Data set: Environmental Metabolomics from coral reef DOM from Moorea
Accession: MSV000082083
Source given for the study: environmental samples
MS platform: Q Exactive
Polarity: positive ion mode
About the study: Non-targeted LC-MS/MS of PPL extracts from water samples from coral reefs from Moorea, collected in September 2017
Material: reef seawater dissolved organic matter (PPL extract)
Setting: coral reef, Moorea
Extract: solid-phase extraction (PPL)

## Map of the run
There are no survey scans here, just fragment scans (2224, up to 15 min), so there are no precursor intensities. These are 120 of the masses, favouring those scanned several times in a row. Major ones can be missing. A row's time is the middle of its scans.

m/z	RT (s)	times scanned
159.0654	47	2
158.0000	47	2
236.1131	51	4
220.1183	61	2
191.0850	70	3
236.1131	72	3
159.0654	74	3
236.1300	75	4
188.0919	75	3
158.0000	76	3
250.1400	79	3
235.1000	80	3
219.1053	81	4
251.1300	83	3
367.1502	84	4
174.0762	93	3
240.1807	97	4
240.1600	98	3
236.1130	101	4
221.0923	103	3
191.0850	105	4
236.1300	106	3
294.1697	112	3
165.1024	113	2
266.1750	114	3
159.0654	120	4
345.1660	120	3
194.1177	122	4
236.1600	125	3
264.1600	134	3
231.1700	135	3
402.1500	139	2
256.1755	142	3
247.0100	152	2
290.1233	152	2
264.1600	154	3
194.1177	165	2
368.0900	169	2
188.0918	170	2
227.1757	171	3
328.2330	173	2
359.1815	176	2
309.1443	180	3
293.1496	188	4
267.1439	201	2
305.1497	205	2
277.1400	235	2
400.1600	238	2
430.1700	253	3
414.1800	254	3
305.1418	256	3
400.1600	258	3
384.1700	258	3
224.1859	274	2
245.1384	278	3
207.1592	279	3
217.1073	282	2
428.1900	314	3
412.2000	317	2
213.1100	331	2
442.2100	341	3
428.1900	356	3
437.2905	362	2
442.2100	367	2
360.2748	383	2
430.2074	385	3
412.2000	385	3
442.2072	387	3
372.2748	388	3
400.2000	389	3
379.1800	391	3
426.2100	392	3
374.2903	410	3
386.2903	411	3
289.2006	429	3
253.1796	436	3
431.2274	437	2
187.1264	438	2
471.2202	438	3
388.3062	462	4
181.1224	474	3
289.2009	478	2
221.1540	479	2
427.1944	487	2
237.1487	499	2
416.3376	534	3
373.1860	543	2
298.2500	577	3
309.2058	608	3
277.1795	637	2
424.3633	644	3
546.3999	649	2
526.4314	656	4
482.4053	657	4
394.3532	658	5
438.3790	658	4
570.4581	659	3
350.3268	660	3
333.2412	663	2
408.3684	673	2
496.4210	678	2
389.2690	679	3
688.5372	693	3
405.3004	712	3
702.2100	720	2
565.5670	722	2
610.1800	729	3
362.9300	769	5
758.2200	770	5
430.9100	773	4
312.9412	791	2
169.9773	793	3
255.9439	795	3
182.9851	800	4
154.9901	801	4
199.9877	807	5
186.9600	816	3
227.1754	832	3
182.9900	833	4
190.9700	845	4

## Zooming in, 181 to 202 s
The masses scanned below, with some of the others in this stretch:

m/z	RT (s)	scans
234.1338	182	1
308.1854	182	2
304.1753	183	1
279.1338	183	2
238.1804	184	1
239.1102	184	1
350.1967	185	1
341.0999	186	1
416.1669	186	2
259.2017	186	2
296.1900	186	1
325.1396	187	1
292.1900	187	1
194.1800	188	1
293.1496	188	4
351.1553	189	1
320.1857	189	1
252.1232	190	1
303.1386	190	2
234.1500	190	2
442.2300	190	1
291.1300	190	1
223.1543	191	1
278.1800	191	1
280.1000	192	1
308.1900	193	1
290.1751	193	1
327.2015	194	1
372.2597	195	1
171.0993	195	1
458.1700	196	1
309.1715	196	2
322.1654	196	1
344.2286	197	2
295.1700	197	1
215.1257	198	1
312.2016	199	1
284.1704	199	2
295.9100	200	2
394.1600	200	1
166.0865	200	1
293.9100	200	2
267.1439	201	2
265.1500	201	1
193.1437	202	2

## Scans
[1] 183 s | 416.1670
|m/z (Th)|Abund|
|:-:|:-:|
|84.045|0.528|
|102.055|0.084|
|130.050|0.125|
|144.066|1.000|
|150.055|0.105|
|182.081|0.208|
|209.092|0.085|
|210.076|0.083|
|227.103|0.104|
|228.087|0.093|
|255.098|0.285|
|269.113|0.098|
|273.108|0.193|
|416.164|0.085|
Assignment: Candidate ion formulas, none certain: C17H26N3O9+ 0.90. If right, neutral C17H25N3O9, [M+H]+. If C17H26N3O9+: fragment formulas: 273.108 C11H17N2O6+, 269.113 C12H17N2O5+, 255.098 C11H15N2O5+, 228.087 C10H14NO5+, 227.103 C10H15N2O4+, 210.076 C10H12NO4+, 209.092 C10H13N2O3+, 182.081 C9H12NO3+, 150.055 C8H8NO2+, 144.066 C6H10NO3+, 130.050 C5H8NO3+, 102.055 C4H8NO2+, 84.045 C4H6NO+. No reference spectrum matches.

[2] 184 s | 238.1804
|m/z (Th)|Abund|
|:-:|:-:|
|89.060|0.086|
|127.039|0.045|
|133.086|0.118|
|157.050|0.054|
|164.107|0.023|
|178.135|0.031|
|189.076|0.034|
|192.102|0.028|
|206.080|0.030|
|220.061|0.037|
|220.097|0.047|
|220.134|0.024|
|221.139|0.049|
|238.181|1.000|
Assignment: Ion formula probably C14H24NO2+.

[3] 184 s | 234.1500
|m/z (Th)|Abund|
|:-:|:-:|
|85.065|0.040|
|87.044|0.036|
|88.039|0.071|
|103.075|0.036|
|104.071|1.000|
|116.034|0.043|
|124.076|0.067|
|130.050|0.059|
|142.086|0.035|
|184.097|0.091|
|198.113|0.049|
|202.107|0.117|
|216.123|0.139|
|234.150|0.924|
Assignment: Ion formula probably C14H20NO2+. Confidence 0.88.
Fragment ions:
  88.039 = C3H6NO2+ loss of C11H14
  104.071 = C4H10NO2+ loss of C10H10
  124.076 = C7H10NO+ loss of C7H10O
  234.150 = C14H20NO2+ (precursor)

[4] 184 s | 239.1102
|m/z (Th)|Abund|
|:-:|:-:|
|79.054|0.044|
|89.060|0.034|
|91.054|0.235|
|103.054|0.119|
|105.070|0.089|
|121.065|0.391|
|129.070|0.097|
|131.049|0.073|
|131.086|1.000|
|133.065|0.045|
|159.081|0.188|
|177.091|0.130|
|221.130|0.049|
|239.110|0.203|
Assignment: Composition C13H19O2S+; not identified further. Confidence 0.90.
Fragment ions:
  79.054 = C6H7+ loss of C7H12O2S
  91.054 = C7H7+ loss of C6H12O2S
  103.054 = C8H7+ loss of C5H12O2S
  105.070 = C8H9+ loss of C5H10O2S
  121.065 = C8H9O+ loss of C5H10OS
  129.070 = C10H9+
  131.049 = C9H7O+
  131.086 = C10H11+ loss of C3H8O2S
  133.065 = C9H9O+ loss of C4H10OS
  159.081 = C11H11O+
  177.091 = C11H13O2+ loss of C2H6S
  239.110 = C13H19O2S+ (precursor)

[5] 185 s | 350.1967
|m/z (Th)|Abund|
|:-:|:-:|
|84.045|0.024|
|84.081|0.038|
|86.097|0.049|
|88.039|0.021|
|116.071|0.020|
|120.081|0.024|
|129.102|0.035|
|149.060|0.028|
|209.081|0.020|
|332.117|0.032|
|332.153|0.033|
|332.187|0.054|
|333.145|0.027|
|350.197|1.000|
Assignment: Ion formula probably C19H28NO5+. Confidence 0.62.
Fragment ions:
  84.045 = C4H6NO+
  84.081 = C5H10N+
  86.097 = C5H12N+
  88.039 = C3H6NO2+
  116.071 = C5H10NO2+
  120.081 = C8H10N+
  149.060 = C9H9O2+
  209.081 = C11H13O4+ loss of C8H15NO
  332.187 = C19H26NO4+ loss of H2O
  350.197 = C19H28NO5+ (precursor)

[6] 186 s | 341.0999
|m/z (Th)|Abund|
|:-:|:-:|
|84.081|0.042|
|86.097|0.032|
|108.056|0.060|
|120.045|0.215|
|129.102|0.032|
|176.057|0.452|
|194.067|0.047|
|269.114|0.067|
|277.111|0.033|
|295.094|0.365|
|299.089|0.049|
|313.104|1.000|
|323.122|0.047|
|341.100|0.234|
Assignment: [M+H]+ of C15H12N6O4; best candidate, uncertain: Nc1nc2ncc(CN(C=O)c3ccc(C(=O)O)cc3)nc2c(=O)[nH]1. Confidence 0.54.
Fragment ions:
  108.056 = C5H6N3+
  120.045 = C7H6NO+
  176.057 = C7H6N5O+ loss of C8H7NO3
  194.067 = C7H8N5O2+ loss of C8H5NO2
  269.114 = C13H13N6O+ loss of C2O3
  295.094 = C14H11N6O2+ loss of CH2O2
  299.089 = C13H11N6O3+ loss of C2H2O
  313.104 = C14H13N6O3+ loss of CO
  341.100 = C15H13N6O4+ (precursor)
Candidates for C15H12N6O4 [M+H]+, with the chance of each:
  Nc1nc2ncc(CN(C=O)c3ccc(C(=O)O)cc3)nc2c(=O)[nH]1, p=0.54
  Nc1nc2ncc(CNc3ccc(C(=O)C(=O)O)cc3)nc2c(=O)[nH]1, p=0.05
  something else, p=0.41

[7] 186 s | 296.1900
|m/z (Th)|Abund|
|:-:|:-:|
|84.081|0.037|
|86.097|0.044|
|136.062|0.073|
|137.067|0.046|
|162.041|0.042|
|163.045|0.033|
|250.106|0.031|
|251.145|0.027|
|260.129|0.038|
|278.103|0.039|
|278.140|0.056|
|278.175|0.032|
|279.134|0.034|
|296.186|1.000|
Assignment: Fragments with one fitting formula: 136.062 C5H6N5+, 86.097 C5H12N+, 84.081 C5H10N+. Often a marker: 136.062 (protonated adenine), 86.097 (leucine or isoleucine immonium), 84.081 (lysine or pipecolate immonium); isomers are possible. Formula: undetermined. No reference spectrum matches.

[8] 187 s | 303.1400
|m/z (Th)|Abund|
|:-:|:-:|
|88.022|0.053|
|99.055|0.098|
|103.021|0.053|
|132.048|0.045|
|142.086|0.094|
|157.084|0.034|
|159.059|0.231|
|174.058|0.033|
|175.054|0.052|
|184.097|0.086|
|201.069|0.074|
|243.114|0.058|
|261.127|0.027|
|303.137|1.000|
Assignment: Likely formula C13H22N2O4S ([M+H]+, ion C13H23N2O4S+). Confidence 0.76.
Fragment ions:
  88.022 = C3H6NS+
  99.055 = C4H7N2O+
  103.021 = C4H7OS+
  132.048 = C5H10NOS+ loss of C8H13NO3
  142.086 = C7H12NO2+ loss of C6H11NO2S
  159.059 = C6H11N2OS+ loss of C7H12O3
  174.058 = C7H12NO2S+ loss of C6H11NO2
  175.054 = C6H11N2O2S+ loss of C7H12O2
  184.097 = C9H14NO3+ loss of C4H9NOS
  201.069 = C8H13N2O2S+ loss of C5H10O2
  261.127 = C11H21N2O3S+ loss of C2H2O
  303.137 = C13H23N2O4S+ (precursor)

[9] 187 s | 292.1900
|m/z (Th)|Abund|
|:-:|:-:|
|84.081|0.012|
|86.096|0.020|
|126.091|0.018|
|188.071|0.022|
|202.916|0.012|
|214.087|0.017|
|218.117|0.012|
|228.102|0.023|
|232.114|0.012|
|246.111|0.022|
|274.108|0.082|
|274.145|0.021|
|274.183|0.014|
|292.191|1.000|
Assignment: Ion formula probably C17H26NO3+.

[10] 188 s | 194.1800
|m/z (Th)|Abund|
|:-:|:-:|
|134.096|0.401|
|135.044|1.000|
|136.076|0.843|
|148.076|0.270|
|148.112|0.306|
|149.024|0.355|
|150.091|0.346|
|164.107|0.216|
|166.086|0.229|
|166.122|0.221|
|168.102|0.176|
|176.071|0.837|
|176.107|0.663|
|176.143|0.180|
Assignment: Formula: undetermined. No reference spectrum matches.

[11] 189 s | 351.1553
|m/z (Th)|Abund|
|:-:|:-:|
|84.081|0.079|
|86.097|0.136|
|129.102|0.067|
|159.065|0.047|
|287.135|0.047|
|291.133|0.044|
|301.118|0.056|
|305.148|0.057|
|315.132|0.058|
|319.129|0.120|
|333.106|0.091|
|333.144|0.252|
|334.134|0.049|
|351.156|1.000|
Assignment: Ion formula probably C17H23N2O6+. Confidence 0.88.
Fragment ions:
  84.081 = C5H10N+
  86.097 = C5H12N+
  129.102 = C6H13N2O+
  159.065 = C7H11O4+ loss of C10H12N2O2
  291.133 = C15H19N2O4+ loss of C2H4O2
  301.118 = C16H17N2O4+
  319.129 = C16H19N2O5+ loss of CH4O
  333.144 = C17H21N2O5+ loss of H2O
  351.156 = C17H23N2O6+ (precursor)

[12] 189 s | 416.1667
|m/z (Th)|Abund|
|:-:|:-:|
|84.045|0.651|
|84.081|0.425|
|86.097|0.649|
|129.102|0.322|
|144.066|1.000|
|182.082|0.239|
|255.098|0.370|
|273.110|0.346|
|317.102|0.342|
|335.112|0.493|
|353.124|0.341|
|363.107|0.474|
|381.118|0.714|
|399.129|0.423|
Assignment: Fragments with one fitting formula: 144.066 C6H10NO3+, 129.102 C6H13N2O+, 86.097 C5H12N+, 84.081 C5H10N+, 84.045 C4H6NO+. Often a marker: 86.097 (leucine or isoleucine immonium), 84.081 (lysine or pipecolate immonium), 84.045 (glutamate or glutamine fragment); isomers are possible. Formula: undetermined. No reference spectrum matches.

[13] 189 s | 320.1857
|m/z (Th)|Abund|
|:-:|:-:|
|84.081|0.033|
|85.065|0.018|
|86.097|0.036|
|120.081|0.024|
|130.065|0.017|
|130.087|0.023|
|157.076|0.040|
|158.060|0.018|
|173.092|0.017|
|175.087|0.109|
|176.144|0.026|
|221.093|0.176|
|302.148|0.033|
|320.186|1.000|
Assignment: Ion formula probably C18H26NO4+. This scan alone may not settle the call.

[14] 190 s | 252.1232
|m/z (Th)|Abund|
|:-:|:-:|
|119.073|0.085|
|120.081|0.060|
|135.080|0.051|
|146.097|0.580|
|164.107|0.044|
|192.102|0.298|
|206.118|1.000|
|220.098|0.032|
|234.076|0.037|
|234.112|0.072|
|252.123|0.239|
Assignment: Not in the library, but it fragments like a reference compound (CC(NC(Cc1ccccc1)C(=O)O)C(=O)O) offset by +14.0157 = +CH2. So [M+H]+ of C13H17NO4. Most simply one more CH2 (methylated form or homolog), position undetermined. The link is tentative.
Fragment ions:
  120.081 = C8H10N+ loss of C5H8O4
  146.097 = C10H12N+ loss of C3H6O4
  164.107 = C10H14NO+ loss of C3H4O3
  192.102 = C11H14NO2+ loss of C2H4O2
  206.118 = C12H16NO2+ loss of CH2O2
  252.123 = C13H18NO4+ (precursor)

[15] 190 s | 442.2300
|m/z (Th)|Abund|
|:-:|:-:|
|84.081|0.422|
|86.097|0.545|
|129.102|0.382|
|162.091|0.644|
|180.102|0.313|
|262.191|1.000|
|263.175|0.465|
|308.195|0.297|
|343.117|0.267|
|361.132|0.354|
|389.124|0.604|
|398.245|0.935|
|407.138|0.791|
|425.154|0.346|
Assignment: Fragments with one fitting formula: 129.102 C6H13N2O+, 86.097 C5H12N+, 84.081 C5H10N+. Often a marker: 86.097 (leucine or isoleucine immonium), 84.081 (lysine or pipecolate immonium); isomers are possible. Formula: undetermined. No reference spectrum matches.

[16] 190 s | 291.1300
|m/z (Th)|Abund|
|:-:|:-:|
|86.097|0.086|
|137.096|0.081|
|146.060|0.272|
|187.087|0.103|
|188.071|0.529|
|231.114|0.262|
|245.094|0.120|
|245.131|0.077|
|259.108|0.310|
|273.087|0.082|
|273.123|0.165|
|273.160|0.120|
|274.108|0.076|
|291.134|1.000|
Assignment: Fragments with one fitting formula: 137.096 C9H13O+, 86.097 C5H12N+. Often a marker: 86.097 (leucine or isoleucine immonium); isomers are possible. Formula: undetermined. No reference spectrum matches.

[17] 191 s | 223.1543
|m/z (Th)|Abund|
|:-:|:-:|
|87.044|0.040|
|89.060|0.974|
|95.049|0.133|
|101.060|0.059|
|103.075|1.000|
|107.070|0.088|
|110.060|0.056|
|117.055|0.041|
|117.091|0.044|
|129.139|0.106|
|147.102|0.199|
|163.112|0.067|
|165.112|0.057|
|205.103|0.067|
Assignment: Candidate ion formulas, none certain: C10H23O5+ 0.52. If right, neutral C10H22O5, [M+H]+. If C10H23O5+: assigned ions: 165.112 C7H17O4+, 147.102 C7H15O3+, 117.091 C6H13O2+, 117.055 C5H9O3+, 107.070 C4H11O3+, 103.075 C5H11O2+, 101.060 C5H9O2+, 95.049 C6H7O+, 89.060 C4H9O2+. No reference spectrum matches.

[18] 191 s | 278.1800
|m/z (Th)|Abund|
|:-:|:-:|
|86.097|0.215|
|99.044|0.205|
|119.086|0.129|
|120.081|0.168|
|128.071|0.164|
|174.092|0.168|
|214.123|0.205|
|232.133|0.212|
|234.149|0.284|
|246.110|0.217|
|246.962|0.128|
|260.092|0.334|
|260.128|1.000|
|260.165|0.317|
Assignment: Fragments with one fitting formula: 86.097 C5H12N+. Often a marker: 86.097 (leucine or isoleucine immonium); isomers are possible. Formula: undetermined. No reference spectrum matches.

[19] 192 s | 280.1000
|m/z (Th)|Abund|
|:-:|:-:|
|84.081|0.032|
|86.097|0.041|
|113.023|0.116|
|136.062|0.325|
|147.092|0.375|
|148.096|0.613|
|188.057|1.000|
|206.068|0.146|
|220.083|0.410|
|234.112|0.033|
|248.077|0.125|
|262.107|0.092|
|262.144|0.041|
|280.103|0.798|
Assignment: Fragments with one fitting formula: 136.062 C5H6N5+, 113.023 C5H5O3+. Often a marker: 136.062 (protonated adenine); isomers are possible. Formula: undetermined. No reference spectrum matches.

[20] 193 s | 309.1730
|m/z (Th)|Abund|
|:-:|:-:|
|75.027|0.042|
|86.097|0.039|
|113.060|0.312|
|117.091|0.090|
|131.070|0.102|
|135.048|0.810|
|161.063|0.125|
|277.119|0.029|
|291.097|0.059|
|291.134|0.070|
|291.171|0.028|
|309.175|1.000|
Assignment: Fragments with one fitting formula: 131.070 C6H11O3+, 117.091 C6H13O2+. Candidate ion formulas, none certain: C14H29O5S+ 0.25. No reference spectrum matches.

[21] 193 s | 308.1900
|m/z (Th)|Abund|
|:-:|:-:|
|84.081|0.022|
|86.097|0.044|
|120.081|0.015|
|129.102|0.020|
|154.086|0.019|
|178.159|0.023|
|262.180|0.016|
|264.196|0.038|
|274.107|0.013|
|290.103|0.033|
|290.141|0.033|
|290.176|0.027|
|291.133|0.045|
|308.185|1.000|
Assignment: Fragments with one fitting formula: 120.081 C8H10N+, 86.097 C5H12N+, 84.081 C5H10N+. Often a marker: 120.081 (phenylalanine immonium), 86.097 (leucine or isoleucine immonium), 84.081 (lysine or pipecolate immonium); isomers are possible. Formula: undetermined. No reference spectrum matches.

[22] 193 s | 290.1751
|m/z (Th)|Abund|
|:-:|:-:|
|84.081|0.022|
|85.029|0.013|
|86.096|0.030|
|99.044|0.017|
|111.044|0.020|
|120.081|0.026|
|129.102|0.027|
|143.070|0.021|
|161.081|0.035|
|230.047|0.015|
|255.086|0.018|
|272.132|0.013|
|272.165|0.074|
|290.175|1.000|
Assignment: Composition C17H24NO3+; not identified further. Confidence 0.97.
Fragment ions:
  84.081 = C5H10N+
  85.029 = C4H5O2+
  86.096 = C5H12N+
  99.044 = C5H7O2+ loss of C12H17NO
  111.044 = C6H7O2+ loss of C11H17NO
  120.081 = C8H10N+ loss of C9H14O3
  143.070 = C7H11O3+ loss of C10H13N
  272.165 = C17H22NO2+ loss of H2O
  290.175 = C17H24NO3+ (precursor)

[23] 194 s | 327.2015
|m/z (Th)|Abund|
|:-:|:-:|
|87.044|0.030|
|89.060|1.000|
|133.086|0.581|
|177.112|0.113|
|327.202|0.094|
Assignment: [M+H]+ of C14H30O8: heptaethylene glycol, OCCOCCOCCOCCOCCOCCOCCO. Confidence 0.98. Class: Organooxygen compounds.
Fragment ions:
  89.060 = C4H9O2+
  133.086 = C6H13O3+ loss of C8H18O5
  177.112 = C8H17O4+ loss of C6H14O4
  327.202 = C14H31O8+ (precursor)
Candidates for C14H30O8 [M+H]+, with the chance of each:
  heptaethylene glycol, OCCOCCOCCOCCOCCOCCOCCO, p=0.98
  something else, p=0.02

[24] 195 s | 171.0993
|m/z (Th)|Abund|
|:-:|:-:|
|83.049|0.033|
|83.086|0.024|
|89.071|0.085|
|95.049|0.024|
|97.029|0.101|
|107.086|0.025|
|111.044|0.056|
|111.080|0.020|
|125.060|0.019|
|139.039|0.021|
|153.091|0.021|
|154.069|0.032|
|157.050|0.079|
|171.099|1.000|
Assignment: Composition C7H16NaO3+; not identified further. This ion alone may not settle the call.

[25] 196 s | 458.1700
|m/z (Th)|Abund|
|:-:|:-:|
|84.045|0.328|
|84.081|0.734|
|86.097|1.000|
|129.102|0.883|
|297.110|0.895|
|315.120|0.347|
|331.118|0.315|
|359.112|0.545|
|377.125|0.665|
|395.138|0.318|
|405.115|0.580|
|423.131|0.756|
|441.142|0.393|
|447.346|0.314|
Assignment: Fragments with one fitting formula: 129.102 C6H13N2O+, 86.097 C5H12N+, 84.081 C5H10N+, 84.045 C4H6NO+. Often a marker: 86.097 (leucine or isoleucine immonium), 84.081 (lysine or pipecolate immonium), 84.045 (glutamate or glutamine fragment); isomers are possible. Formula: undetermined. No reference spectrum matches.

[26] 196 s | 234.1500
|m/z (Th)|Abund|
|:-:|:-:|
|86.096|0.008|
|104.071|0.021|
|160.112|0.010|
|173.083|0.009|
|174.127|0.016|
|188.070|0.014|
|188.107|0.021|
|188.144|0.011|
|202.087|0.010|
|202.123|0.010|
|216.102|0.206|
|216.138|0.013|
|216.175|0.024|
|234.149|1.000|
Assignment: Composition C14H20NO2+; not identified further.

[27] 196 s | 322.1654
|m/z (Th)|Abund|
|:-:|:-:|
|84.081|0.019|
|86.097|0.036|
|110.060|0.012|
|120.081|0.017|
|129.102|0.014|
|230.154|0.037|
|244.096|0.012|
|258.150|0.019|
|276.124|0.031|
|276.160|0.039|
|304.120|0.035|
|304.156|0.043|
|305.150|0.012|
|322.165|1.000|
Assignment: Composition C17H24NO5+; not identified further. Confidence 0.99.
Fragment ions:
  84.081 = C5H10N+
  86.097 = C5H12N+
  110.060 = C6H8NO+
  120.081 = C8H10N+
  230.154 = C15H20NO+ loss of C2H4O4
  258.150 = C16H20NO2+ loss of CH2O2 + H2O
  276.124 = C15H18NO4+ loss of C2H6O
  276.160 = C16H22NO3+ loss of CH2O2
  322.165 = C17H24NO5+ (precursor)

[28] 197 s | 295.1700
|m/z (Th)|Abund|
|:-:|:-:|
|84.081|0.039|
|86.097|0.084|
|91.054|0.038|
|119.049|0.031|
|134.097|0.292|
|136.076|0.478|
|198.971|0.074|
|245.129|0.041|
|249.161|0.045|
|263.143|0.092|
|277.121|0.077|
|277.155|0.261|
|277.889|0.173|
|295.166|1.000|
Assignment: Neutral losses: CH4O to 263.143. Fragments with one fitting formula: 134.097 C9H12N+, 91.054 C7H7+, 86.097 C5H12N+, 84.081 C5H10N+. Often a marker: 86.097 (leucine or isoleucine immonium); isomers are possible. Formula: undetermined. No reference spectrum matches.

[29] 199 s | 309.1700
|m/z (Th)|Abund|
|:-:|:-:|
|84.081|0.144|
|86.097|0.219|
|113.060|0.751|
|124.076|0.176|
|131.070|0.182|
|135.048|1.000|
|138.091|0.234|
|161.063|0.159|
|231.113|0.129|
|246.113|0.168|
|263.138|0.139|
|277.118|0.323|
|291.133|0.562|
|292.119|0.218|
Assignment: Fragments with one fitting formula: 138.091 C8H12NO+, 131.070 C6H11O3+, 124.076 C7H10NO+, 113.060 C6H9O2+, 86.097 C5H12N+, 84.081 C5H10N+. Often a marker: 86.097 (leucine or isoleucine immonium); isomers are possible. Formula: undetermined. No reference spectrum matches.

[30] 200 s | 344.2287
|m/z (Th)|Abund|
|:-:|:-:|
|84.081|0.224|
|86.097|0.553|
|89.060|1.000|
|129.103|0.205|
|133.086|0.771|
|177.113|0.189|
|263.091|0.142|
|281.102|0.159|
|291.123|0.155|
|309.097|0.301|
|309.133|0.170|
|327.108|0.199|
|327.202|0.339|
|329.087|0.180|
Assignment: Elutes with scan 23, and the two masses fit one molecule, C14H30O8, as [M+H]+ there and [M+NH4]+ here. So this ion is probably C14H34NO8+.
Fragment ions:
  89.060 = C4H9O2+
  133.086 = C6H13O3+
  177.113 = C8H17O4+
  327.202 = C14H31O8+ loss of NH3

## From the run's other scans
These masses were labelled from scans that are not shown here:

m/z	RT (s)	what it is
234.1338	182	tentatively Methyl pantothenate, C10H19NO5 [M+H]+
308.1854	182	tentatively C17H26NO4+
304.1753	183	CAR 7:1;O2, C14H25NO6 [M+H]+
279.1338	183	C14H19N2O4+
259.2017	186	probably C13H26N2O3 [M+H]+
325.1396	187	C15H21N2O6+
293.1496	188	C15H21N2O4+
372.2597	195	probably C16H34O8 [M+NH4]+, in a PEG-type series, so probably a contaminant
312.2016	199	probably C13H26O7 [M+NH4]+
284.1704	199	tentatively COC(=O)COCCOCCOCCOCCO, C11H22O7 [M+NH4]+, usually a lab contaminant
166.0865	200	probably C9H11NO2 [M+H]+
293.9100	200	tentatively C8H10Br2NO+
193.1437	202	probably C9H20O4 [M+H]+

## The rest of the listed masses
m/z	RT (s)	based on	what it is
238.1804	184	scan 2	tentatively C14H24NO2+
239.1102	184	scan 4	C13H19O2S+
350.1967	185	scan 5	tentatively C19H28NO5+
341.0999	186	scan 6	tentatively Nc1nc2ncc(CN(C=O)c3ccc(C(=O)O)cc3)nc2c(=O)[nH]1, C15H12N6O4 [M+H]+
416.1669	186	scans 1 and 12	no label
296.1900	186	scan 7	no label
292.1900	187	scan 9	tentatively C17H26NO3+
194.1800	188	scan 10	no label
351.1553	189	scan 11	tentatively C17H23N2O6+
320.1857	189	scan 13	tentatively C18H26NO4+
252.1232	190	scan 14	probably C13H17NO4 [M+H]+
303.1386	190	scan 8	probably C13H22N2O4S [M+H]+
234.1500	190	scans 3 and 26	tentatively C14H20NO2+
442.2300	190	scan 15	no label
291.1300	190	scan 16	no label
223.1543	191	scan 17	no label
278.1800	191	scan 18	no label
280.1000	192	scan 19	no label
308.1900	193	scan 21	no label
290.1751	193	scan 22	C17H24NO3+
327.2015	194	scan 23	heptaethylene glycol, C14H30O8 [M+H]+, usually a lab contaminant
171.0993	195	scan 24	probably C7H16NaO3+
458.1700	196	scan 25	no label
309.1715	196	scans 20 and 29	no label
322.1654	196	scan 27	C17H24NO5+
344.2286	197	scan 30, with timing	probably [M+NH4]+ of the molecule that gives 327.2015 (heptaethylene glycol), usually a lab contaminant
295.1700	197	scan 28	no label
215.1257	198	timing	probably [M+Na]+ of the molecule that gives 193.1437 (C9H20O4)
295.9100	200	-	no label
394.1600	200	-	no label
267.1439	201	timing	probably [M+H]+ of the molecule that gives 284.1704 (tentatively COC(=O)COCCOCCOCCOCCO), usually a lab contaminant
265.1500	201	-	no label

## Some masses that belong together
- At 194 s, 2 masses probably come from one molecule, heptaethylene glycol (C14H30O8), usually a lab contaminant: 327.2015 [M+H]+ and 344.2286 [M+NH4]+.
- At 199 s, 2 masses probably come from one molecule, tentatively COC(=O)COCCOCCOCCOCCO (C11H22O7), usually a lab contaminant: 284.1704 [M+NH4]+ and 267.1439 [M+H]+.
- At 202 s, 2 masses probably come from one molecule, C9H20O4: 193.1437 [M+H]+ and 215.1257 [M+Na]+.